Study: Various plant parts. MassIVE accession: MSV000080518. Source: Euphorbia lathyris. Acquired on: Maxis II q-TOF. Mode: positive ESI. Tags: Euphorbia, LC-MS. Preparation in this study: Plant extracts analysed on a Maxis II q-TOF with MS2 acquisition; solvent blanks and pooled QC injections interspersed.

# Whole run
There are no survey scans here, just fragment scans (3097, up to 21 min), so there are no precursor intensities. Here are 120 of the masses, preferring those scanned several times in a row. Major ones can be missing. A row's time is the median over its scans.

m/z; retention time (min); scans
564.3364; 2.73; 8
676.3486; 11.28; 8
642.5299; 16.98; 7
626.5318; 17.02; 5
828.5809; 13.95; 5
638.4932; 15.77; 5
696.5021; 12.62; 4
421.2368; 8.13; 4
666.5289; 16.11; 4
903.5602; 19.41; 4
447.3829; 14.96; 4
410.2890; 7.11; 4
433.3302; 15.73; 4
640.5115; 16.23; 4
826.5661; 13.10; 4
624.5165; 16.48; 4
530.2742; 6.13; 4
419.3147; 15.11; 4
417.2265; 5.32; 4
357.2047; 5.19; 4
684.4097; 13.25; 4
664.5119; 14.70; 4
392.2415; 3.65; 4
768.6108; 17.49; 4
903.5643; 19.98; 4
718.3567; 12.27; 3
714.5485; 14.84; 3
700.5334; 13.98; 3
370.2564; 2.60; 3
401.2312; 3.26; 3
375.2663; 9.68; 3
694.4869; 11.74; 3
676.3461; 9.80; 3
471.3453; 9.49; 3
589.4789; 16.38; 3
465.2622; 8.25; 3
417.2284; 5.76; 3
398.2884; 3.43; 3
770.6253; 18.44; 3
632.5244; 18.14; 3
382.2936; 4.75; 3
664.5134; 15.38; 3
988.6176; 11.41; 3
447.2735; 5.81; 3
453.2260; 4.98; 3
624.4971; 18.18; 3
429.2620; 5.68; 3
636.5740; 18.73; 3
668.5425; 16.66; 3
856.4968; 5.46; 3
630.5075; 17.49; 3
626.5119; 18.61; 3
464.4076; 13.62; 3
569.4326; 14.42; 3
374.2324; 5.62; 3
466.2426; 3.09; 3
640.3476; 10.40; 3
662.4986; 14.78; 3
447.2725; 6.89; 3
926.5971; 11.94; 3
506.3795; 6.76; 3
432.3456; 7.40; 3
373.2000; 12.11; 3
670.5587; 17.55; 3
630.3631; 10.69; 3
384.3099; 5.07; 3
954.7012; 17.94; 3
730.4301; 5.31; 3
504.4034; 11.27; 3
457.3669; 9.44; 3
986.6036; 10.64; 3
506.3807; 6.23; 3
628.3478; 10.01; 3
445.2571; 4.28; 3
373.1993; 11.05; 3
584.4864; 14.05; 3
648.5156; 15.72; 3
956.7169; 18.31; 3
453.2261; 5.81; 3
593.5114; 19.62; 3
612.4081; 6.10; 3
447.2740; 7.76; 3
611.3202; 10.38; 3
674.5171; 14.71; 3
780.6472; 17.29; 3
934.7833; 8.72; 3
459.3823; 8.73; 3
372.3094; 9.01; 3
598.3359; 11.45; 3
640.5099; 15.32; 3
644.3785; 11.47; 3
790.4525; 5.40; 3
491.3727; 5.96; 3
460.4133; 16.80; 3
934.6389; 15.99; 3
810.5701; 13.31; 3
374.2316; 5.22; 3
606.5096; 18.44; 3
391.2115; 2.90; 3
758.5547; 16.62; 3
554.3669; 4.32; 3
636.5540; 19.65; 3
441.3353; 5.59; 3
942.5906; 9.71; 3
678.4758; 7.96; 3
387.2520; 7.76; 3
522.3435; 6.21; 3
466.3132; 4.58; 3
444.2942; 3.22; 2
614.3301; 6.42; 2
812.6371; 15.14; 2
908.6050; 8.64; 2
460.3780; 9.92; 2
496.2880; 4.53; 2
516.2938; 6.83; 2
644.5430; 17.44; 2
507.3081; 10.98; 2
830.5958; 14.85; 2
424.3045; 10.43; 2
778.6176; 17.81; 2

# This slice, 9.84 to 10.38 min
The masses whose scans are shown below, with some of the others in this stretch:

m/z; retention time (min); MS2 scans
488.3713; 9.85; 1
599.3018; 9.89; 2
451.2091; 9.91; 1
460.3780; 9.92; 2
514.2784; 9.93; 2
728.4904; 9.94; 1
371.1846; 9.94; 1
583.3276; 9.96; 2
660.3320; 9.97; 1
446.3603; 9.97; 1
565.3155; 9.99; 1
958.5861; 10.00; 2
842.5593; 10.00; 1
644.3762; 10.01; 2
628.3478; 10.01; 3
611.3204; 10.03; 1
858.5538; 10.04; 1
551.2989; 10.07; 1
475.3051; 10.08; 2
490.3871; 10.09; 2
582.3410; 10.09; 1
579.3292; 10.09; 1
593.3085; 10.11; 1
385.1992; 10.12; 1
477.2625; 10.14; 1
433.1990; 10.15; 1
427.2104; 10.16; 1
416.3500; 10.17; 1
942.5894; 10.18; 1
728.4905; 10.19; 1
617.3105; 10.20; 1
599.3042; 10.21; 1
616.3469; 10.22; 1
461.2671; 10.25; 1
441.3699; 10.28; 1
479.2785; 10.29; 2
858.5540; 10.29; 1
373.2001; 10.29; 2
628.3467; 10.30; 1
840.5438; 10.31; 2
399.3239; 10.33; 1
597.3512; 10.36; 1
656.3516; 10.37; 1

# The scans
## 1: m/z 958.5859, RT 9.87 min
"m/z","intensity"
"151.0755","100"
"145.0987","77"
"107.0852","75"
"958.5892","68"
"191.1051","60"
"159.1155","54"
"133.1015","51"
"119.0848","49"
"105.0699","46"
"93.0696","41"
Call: Tentative composition C53H84NO14+. Estimated probability 0.88.
Fragment ions: 93.0696: C7H9+; 105.0699: C8H9+; 107.0852: C8H11+; 119.0848: C9H11+; 151.0755: C9H11O2+; 159.1155: C12H15+; 191.1051: C12H15O2+; 958.5892: precursor

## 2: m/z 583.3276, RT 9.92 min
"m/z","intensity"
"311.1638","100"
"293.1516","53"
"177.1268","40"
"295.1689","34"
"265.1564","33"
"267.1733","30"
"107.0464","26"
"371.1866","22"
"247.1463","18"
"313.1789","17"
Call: Tentative composition C34H47O8+. This ion alone may not settle the call. Estimated probability 0.54.
Fragment ions: 177.1268: C12H17O+; 247.1463: C19H19+; 265.1564: C19H21O+; 267.1733: C19H23O+; 293.1516: C20H21O2+; 295.1689: C20H23O2+; 311.1638: C20H23O3+; 313.1789: C20H25O3+

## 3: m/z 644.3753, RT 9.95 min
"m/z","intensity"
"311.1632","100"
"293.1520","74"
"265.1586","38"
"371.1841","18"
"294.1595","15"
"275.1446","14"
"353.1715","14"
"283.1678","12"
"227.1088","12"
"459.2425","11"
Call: Likely formula C36H50O9 ([M+NH4]+, ion C36H54NO9+). Estimated probability 0.93. Likely class: Prenol lipids.
Fragment ions: 265.1586: C19H21O+; 283.1678: C19H23O2+; 293.1520: C20H21O2+; 294.1595: C20H22O2+•; 311.1632: C20H23O3+; 353.1715: C22H25O4+; 371.1841: C22H27O5+; 459.2425: C22H37NO9+•

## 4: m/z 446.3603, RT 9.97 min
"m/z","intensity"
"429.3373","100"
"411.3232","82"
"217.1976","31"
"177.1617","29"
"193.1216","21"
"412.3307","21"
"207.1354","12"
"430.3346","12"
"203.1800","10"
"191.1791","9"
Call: Tentative composition C28H48NO3+. This ion alone may not settle the call. Estimated probability 0.67.
Fragment ions: 177.1617: C13H21+; 191.1791: C14H23+; 193.1216: C12H17O2+; 207.1354: C13H19O2+; 411.3232: C28H43O2+ (H2O + NH3 lost); 412.3307: C28H44O2+•

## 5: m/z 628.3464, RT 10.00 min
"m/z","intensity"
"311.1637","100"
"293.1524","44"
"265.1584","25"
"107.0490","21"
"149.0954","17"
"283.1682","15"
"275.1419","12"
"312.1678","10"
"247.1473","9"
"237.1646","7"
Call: Likely formula C35H46O9 ([M+NH4]+, ion C35H50NO9+). Estimated probability 0.99.
Fragment ions: 107.0490: C7H7O+; 149.0954: C10H13O+; 247.1473: C19H19+; 265.1584: C19H21O+; 275.1419: C20H19O+; 283.1682: C19H23O2+; 293.1524: C20H21O2+; 311.1637: C20H23O3+

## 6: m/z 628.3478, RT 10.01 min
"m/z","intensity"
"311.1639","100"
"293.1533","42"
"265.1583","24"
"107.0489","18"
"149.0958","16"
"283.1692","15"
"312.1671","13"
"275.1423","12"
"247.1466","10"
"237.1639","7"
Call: Likely formula C35H46O9 ([M+NH4]+, ion C35H50NO9+). Estimated probability 1.00. Likely class: Prenol lipids.
Fragment ions: 107.0489: C7H7O+; 149.0958: C10H13O+; 237.1639: C18H21+; 247.1466: C19H19+; 265.1583: C19H21O+; 275.1423: C20H19O+; 283.1692: C19H23O2+; 293.1533: C20H21O2+; 311.1639: C20H23O3+

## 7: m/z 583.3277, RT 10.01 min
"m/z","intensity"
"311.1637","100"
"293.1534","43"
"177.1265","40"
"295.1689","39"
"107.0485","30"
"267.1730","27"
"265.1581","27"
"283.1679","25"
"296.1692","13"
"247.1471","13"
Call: Tentative composition C34H47O8+. This ion alone may not settle the call. Estimated probability 0.62.
Fragment ions: 107.0485: C7H7O+; 177.1265: C12H17O+; 247.1471: C19H19+; 265.1581: C19H21O+; 267.1730: C19H23O+; 283.1679: C19H23O2+; 293.1534: C20H21O2+; 295.1689: C20H23O2+; 311.1637: C20H23O3+

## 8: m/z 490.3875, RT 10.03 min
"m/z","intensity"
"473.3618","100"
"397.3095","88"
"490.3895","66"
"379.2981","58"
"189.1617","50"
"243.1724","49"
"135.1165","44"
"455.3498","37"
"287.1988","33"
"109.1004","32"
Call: The ion is C30H52NO4+. Estimated probability 0.99.
Fragment ions: 109.1004: C8H13+; 135.1165: C10H15+; 189.1617: C14H21+; 243.1724: C17H23O+; 287.1988: C19H27O2+; 379.2981: C27H39O+; 397.3095: C27H41O2+; 455.3498: C30H47O3+ (H2O + NH3 lost); 473.3618: C30H49O4+ (NH3 lost); 490.3895: precursor

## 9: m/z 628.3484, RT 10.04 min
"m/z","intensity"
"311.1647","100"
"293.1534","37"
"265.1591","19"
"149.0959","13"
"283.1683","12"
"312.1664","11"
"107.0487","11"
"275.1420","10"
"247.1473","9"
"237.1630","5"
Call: The ion is C35H50NO9+. Estimated probability 1.00. Likely class: Prenol lipids.
Fragment ions: 107.0487: C7H7O+; 149.0959: C10H13O+; 237.1630: C18H21+; 247.1473: C19H19+; 275.1420: C20H19O+; 283.1683: C19H23O2+; 293.1534: C20H21O2+; 311.1647: C23H21N+•

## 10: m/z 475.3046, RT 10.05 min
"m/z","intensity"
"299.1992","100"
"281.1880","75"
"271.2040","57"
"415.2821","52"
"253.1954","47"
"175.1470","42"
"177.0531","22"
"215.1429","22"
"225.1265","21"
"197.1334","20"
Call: Tentative composition C28H43O6+. Estimated probability 0.84.
Fragment ions: 175.1470: C13H19+; 177.0531: C10H9O3+; 215.1429: C15H19O+; 225.1265: C16H17O+; 271.2040: C19H27O+; 281.1880: C20H25O+; 299.1992: C20H27O2+; 415.2821: C26H39O4+ (C2H4O2 lost)

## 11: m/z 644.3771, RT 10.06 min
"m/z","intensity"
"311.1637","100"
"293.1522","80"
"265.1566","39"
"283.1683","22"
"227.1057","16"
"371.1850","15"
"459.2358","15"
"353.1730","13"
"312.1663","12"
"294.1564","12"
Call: Likely formula C36H50O9 ([M+NH4]+, ion C36H54NO9+). Estimated probability 0.96. Likely class: Prenol lipids.
Fragment ions: 227.1057: C15H15O2+; 265.1566: C19H21O+; 283.1683: C19H23O2+; 293.1522: C20H21O2+; 311.1637: C20H23O3+; 353.1730: C22H25O4+; 371.1850: C22H27O5+; 459.2358: C26H35O7+

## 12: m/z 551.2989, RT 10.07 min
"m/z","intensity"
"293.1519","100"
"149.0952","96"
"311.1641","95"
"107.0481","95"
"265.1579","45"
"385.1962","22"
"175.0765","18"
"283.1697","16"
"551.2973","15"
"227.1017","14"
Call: The ion is C33H43O7+. Estimated probability 0.98.
Fragment ions: 107.0481: C7H7O+; 149.0952: C10H13O+; 265.1579: C19H21O+; 293.1519: C20H21O2+; 311.1641: C20H23O3+; 385.1962: C23H29O5+; 551.2973: precursor

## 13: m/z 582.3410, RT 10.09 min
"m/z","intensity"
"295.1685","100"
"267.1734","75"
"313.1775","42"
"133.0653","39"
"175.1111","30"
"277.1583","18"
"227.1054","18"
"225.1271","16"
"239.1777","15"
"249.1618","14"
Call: Likely formula C34H44O7 ([M+NH4]+, ion C34H48NO7+). Estimated probability 0.96. Likely class: Prenol lipids.
Fragment ions: 175.1111: C12H15O+; 225.1271: C16H17O+; 227.1054: C15H15O2+; 239.1777: C18H23+; 249.1618: C19H21+; 267.1734: C19H23O+; 277.1583: C20H21O+; 295.1685: C20H23O2+; 313.1775: C20H25O3+

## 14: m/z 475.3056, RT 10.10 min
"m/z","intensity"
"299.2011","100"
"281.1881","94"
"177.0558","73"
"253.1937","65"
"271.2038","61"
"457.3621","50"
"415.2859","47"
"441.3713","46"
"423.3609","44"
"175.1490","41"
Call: Losses from the precursor: C2H4O2 to 415.2859. No confident formula. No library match.

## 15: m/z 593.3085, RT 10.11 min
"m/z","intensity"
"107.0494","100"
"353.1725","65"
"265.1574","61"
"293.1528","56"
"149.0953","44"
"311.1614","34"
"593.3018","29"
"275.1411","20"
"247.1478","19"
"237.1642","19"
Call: Tentative composition C35H45O8+. This ion alone may not settle the call. Estimated probability 0.69.
Fragment ions: 107.0494: C7H7O+; 149.0953: C10H13O+; 247.1478: C19H19+; 265.1574: C19H21O+; 275.1411: C20H19O+; 293.1528: C20H21O2+; 311.1614: C20H23O3+; 353.1725: C22H25O4+; 593.3018: precursor

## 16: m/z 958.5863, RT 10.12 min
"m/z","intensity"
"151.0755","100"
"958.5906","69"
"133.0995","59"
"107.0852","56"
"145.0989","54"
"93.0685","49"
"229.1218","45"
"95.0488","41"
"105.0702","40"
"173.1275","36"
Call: Small ions: 151.0755 C9H11O2+, 107.0852 C8H11+, 105.0702 C8H9+. No confident formula. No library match.

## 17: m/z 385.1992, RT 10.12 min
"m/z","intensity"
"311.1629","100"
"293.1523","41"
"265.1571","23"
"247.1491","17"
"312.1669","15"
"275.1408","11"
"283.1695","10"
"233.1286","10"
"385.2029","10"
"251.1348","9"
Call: Tentative composition C23H29O5+. Estimated probability 0.87.
Fragment ions: 265.1571: C19H21O+; 275.1408: C20H19O+; 283.1695: C19H23O2+; 293.1523: C20H21O2+ (C3H8O3 lost); 311.1629: C20H23O3+ (C3H6O2 lost); 385.2029: precursor

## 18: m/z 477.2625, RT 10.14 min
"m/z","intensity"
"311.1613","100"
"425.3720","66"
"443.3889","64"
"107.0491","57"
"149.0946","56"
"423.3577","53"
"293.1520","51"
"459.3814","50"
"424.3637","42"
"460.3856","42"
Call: Tentative composition C30H37O5+. Estimated probability 0.57.
Fragment ions: 107.0491: C7H7O+; 149.0946: C10H13O+; 293.1520: C20H21O2+; 311.1613: C20H23O3+

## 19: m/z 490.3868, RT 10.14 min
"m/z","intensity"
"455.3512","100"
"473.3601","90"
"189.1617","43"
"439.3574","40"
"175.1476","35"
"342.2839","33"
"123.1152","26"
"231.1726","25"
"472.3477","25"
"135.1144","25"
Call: The ion is C30H52NO4+. Estimated probability 0.99.
Fragment ions: 123.1152: C9H15+; 175.1476: C13H19+; 189.1617: C14H21+; 231.1726: C16H23O+; 455.3512: C30H47O3+ (H2O + NH3 lost); 473.3601: C30H49O4+ (NH3 lost)

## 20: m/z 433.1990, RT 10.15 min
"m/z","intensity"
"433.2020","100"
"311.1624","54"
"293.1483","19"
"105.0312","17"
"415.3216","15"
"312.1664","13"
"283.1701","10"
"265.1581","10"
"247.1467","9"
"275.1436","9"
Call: No confident formula. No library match.

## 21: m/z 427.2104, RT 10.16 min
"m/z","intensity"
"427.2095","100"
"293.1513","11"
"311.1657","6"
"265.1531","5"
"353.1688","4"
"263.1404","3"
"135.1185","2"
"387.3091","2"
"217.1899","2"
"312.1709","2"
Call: Tentative composition C25H31O6+.

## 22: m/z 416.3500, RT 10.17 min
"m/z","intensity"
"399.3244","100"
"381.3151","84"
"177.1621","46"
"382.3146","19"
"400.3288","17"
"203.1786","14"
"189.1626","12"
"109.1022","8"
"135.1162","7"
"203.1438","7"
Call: The ion is C27H46NO2+. Estimated probability 1.00.
Fragment ions: 135.1162: C10H15+; 177.1621: C13H21+; 189.1626: C14H21+; 203.1786: C15H23+; 381.3151: C27H41O+ (H2O + NH3 lost); 399.3244: C27H43O2+ (NH3 lost)

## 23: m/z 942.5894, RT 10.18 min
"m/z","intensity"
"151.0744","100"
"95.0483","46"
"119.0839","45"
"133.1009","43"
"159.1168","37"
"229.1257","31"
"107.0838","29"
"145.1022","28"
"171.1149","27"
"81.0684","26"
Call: Small ions: 159.1168 C12H15+. No confident formula. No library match.

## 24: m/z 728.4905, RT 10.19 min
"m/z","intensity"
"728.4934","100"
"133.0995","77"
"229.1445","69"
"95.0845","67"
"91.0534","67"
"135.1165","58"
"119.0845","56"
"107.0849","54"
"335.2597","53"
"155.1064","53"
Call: Tentative composition C39H70NO11+. A better scan would help confirm this. Estimated probability 0.71.
Fragment ions: 91.0534: C7H7+; 95.0845: C7H11+; 107.0849: C8H11+; 119.0845: C9H11+; 135.1165: C10H15+; 155.1064: C9H15O2+; 229.1445: C15H19NO+•; 335.2597: C24H33N+•; 728.4934: precursor

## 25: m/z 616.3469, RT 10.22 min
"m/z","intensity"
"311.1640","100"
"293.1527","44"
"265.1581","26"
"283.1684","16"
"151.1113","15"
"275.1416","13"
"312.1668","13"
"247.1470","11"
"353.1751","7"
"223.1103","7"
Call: Likely formula C34H46O9 ([M+NH4]+, ion C34H50NO9+). Estimated probability 0.99. Likely class: Prenol lipids.
Fragment ions: 151.1113: C10H15O+; 223.1103: C16H15O+; 247.1470: C19H19+; 265.1581: C19H21O+; 275.1416: C20H19O+; 283.1684: C19H23O2+; 293.1527: C20H21O2+; 311.1640: C20H23O3+

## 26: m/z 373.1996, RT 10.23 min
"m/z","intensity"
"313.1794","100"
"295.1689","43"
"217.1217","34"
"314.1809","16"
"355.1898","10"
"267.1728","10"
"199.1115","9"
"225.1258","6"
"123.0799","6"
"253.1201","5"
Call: The ion is C22H29O5+. Estimated probability 1.00.
Fragment ions: 123.0799: C8H11O+; 199.1115: C14H15O+; 217.1217: C14H17O2+; 225.1258: C16H17O+; 253.1201: C17H17O2+; 267.1728: C19H23O+; 295.1689: C20H23O2+ (C2H6O3 lost); 313.1794: C20H25O3+ (C2H4O2 lost); 355.1898: C22H27O4+ (H2O lost)

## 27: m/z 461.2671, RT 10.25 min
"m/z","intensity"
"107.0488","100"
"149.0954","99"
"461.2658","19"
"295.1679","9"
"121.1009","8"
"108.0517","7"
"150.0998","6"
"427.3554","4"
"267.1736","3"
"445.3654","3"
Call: The ion is C30H37O4+. This ion alone may not settle the call. Estimated probability 0.94.
Fragment ions: 107.0488: C7H7O+; 149.0954: C10H13O+; 295.1679: C20H23O2+; 461.2658: precursor

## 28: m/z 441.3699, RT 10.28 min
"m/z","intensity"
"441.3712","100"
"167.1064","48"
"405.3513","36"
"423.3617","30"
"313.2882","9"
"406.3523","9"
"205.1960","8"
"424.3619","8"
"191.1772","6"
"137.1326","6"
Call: The ion is C30H49O2+. Estimated probability 0.99.
Fragment ions: 137.1326: C10H17+; 167.1064: C10H15O2+; 191.1772: C14H23+; 313.2882: C23H37+; 405.3513: C30H45+ (2 H2O lost); 423.3617: C30H47O+ (H2O lost); 441.3712: precursor

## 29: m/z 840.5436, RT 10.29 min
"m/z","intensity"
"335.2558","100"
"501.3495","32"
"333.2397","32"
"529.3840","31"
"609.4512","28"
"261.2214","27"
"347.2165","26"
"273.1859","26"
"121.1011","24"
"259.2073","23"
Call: No confident formula. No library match.

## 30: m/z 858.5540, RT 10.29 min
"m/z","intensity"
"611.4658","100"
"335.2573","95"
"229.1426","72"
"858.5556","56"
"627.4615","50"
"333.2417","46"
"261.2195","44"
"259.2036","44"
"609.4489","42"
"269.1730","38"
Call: No confident formula. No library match.

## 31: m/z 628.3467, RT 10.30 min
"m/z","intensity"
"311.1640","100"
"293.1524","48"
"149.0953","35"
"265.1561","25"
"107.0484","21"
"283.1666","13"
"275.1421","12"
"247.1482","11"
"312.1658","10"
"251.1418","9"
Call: Likely formula C35H46O9 ([M+NH4]+, ion C35H50NO9+). Estimated probability 0.99. Likely class: Prenol lipids.
Fragment ions: 107.0484: C7H7O+; 149.0953: C10H13O+; 247.1482: C19H19+; 251.1418: C18H19O+; 265.1561: C19H21O+; 275.1421: C20H19O+; 283.1666: C19H23O2+; 293.1524: C20H21O2+; 311.1640: C20H23O3+

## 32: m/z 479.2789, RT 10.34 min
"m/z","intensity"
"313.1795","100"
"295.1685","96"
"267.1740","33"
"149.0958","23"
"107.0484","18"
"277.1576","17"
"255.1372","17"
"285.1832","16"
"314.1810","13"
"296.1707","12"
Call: Likely formula C30H38O5 ([M+H]+, ion C30H39O5+). Estimated probability 0.79. Likely class: Prenol lipids.
Fragment ions: 107.0484: C7H7O+; 149.0958: C10H13O+; 255.1372: C17H19O2+; 267.1740: C19H23O+; 277.1576: C20H21O+; 285.1832: C19H25O2+; 295.1685: C20H23O2+; 313.1795: C20H25O3+

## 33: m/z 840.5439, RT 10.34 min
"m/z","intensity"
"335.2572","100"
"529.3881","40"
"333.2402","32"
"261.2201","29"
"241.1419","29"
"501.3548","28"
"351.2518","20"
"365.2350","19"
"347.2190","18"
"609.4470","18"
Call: No confident formula. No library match.

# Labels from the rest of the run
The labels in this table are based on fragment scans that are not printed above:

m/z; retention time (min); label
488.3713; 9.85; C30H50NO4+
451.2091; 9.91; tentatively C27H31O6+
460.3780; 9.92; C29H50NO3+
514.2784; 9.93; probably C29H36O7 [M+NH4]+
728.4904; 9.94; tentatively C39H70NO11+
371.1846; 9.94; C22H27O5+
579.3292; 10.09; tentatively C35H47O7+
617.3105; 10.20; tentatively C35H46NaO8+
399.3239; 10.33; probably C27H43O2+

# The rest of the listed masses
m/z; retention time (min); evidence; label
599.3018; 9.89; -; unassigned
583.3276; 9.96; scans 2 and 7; tentatively C34H47O8+
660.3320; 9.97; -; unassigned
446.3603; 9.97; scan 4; tentatively C28H48NO3+
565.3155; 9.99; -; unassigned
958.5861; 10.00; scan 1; tentatively C53H84NO14+
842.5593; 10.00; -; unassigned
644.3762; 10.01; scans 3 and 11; probably C36H50O9 [M+NH4]+
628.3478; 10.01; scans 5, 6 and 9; probably C35H46O9 [M+NH4]+
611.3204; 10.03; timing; probably [M+H]+ of the molecule that gives 628.3478 (C35H46O9)
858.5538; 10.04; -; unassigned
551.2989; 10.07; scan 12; C33H43O7+
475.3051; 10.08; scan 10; tentatively C28H43O6+
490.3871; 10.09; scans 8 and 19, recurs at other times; C30H52NO4+ (perhaps background, or a peak's tail)
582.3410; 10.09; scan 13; probably C34H44O7 [M+NH4]+
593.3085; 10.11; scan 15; tentatively C35H45O8+
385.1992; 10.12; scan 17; tentatively C23H29O5+
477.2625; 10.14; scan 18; tentatively C30H37O5+
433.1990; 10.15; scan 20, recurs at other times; unassigned (perhaps background, or a peak's tail)
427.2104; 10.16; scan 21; tentatively C25H31O6+
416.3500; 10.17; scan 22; C27H46NO2+
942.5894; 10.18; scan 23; unassigned
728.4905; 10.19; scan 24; tentatively C39H70NO11+
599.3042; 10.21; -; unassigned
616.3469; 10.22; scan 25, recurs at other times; probably C34H46O9 [M+NH4]+ (perhaps background, or a peak's tail)
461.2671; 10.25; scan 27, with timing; probably [M+H-H2O]+ of the molecule that gives 479.2785 (C30H38O5)
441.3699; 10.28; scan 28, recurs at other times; C30H49O2+ (perhaps background, or a peak's tail)
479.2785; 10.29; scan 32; probably C30H38O5 [M+H]+
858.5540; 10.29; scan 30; unassigned
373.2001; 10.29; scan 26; C22H29O5+
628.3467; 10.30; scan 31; probably C35H46O9 [M+NH4]+
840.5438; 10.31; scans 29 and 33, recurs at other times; unassigned (perhaps background, or a peak's tail)
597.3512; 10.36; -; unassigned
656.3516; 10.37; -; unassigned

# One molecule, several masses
- At 10.01 min, 2 masses probably come from one molecule, C35H46O9: 628.3478 [M+NH4]+ and 611.3204 [M+H]+.
- At 10.29 min, 2 masses probably come from one molecule, C30H38O5: 479.2785 [M+H]+ and 461.2671 [M+H-H2O]+.